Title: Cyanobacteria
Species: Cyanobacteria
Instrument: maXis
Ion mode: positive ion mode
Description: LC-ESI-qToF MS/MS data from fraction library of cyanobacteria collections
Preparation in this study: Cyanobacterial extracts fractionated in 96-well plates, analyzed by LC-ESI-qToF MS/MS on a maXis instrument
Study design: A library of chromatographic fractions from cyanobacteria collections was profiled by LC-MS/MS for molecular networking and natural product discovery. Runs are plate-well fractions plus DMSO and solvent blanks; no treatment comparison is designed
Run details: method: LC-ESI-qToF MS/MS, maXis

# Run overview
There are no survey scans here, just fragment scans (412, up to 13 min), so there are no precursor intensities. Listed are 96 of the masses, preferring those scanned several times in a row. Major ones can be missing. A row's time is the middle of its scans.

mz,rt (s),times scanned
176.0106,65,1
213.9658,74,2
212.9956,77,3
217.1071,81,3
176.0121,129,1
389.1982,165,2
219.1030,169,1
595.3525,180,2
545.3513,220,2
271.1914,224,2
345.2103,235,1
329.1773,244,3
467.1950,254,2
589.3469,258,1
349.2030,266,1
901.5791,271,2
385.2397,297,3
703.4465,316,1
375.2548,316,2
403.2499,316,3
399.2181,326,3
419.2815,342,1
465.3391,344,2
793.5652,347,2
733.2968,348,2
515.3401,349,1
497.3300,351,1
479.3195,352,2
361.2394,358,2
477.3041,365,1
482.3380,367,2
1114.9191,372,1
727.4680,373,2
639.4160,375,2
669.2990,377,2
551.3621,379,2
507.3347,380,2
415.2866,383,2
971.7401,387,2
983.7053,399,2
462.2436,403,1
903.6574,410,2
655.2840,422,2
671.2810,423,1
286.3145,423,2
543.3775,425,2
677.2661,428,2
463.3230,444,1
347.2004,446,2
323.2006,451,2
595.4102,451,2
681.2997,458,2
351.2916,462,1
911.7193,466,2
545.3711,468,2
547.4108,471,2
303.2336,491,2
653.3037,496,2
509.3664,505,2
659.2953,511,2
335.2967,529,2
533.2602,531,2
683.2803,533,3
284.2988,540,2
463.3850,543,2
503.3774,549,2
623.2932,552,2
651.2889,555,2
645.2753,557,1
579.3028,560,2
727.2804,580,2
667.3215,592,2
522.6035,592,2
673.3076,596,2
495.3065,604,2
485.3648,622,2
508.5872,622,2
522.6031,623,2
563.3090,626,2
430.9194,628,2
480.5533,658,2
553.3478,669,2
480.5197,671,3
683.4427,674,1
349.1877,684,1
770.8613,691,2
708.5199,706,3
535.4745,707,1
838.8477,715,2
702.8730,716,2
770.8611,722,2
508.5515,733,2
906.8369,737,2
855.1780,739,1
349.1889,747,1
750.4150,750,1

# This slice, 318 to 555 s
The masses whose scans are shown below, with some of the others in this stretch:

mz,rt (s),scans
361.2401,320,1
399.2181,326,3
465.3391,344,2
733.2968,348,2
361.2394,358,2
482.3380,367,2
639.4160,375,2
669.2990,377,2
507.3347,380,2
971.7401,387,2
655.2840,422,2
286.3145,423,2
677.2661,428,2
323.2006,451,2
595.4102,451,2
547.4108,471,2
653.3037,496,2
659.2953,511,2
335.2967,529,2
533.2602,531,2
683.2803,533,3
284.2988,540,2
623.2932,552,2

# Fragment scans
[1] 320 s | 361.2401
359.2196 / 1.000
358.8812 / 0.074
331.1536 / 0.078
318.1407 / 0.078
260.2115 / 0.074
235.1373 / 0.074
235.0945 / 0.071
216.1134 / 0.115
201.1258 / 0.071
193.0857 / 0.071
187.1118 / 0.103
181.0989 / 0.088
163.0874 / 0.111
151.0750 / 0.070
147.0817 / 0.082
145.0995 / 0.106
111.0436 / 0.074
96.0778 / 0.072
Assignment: Ion formula probably C22H33O4+. This scan alone may not settle the call.

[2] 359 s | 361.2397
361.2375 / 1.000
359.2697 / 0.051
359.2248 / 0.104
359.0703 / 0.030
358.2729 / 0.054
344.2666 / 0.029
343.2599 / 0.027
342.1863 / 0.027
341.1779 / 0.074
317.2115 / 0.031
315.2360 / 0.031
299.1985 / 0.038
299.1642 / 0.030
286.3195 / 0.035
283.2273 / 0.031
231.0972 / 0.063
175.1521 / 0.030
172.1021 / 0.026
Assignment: Ion formula probably C22H33O4+. This scan alone may not settle the call.

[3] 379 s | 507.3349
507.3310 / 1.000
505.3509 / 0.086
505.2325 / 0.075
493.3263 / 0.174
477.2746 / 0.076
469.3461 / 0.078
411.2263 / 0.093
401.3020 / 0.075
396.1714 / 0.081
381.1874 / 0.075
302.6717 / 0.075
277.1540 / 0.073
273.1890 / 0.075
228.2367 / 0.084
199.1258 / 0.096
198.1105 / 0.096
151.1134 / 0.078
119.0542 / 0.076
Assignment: Ion formula probably C29H47O7+. This scan alone may not settle the call.

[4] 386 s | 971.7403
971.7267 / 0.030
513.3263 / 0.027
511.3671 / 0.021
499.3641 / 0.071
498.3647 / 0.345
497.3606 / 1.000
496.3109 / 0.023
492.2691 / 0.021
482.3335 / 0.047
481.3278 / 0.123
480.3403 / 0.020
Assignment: Ion formula probably C60H100NaO8+. This scan alone may not settle the call. Confidence 0.77.

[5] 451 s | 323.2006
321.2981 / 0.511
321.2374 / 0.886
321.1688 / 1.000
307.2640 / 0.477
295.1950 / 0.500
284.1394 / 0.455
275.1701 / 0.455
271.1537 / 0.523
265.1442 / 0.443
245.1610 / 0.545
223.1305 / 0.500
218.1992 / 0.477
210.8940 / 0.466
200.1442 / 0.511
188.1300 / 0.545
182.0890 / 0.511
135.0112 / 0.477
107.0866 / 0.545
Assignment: Ion formula probably C20H28NaO2+. This ion alone may not settle the call.

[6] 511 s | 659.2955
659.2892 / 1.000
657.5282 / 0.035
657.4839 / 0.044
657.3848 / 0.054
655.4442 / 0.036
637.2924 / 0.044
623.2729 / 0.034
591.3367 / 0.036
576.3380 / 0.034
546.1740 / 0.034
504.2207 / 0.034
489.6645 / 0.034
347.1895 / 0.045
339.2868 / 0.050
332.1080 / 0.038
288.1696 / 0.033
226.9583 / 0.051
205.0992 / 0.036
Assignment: Ion formula probably C33H50NaO8P2+. This ion alone may not settle the call.

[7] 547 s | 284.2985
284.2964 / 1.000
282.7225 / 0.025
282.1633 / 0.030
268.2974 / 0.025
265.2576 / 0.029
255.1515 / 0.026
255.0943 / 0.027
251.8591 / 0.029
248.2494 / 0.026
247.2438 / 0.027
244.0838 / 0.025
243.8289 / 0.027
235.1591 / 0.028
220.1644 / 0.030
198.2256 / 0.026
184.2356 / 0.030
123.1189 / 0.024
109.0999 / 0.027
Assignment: Ion formula probably C18H38NO+. This scan alone may not settle the call.

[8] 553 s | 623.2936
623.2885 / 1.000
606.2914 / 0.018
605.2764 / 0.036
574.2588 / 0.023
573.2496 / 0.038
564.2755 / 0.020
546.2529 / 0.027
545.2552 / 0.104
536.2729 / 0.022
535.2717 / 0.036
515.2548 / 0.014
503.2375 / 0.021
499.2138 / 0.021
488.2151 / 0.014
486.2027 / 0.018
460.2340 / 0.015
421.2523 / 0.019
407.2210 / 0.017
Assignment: Ion formula probably C36H39N4O6+. This scan alone may not settle the call. Confidence 0.73.

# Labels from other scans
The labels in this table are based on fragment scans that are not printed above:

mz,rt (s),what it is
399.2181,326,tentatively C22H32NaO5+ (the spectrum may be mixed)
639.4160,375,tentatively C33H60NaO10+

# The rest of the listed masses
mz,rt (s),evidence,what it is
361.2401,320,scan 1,tentatively C22H33O4+
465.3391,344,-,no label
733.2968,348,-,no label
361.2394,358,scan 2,tentatively C22H33O4+
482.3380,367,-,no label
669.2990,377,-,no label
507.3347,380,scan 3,tentatively C29H47O7+
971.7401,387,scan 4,tentatively C60H100NaO8+
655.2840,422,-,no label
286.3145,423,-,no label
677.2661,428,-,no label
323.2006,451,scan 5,tentatively C20H28NaO2+
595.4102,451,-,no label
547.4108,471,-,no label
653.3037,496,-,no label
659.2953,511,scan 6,tentatively C33H50NaO8P2+
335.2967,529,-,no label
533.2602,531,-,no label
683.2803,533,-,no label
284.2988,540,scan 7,tentatively C18H38NO+
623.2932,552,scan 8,tentatively C36H39N4O6+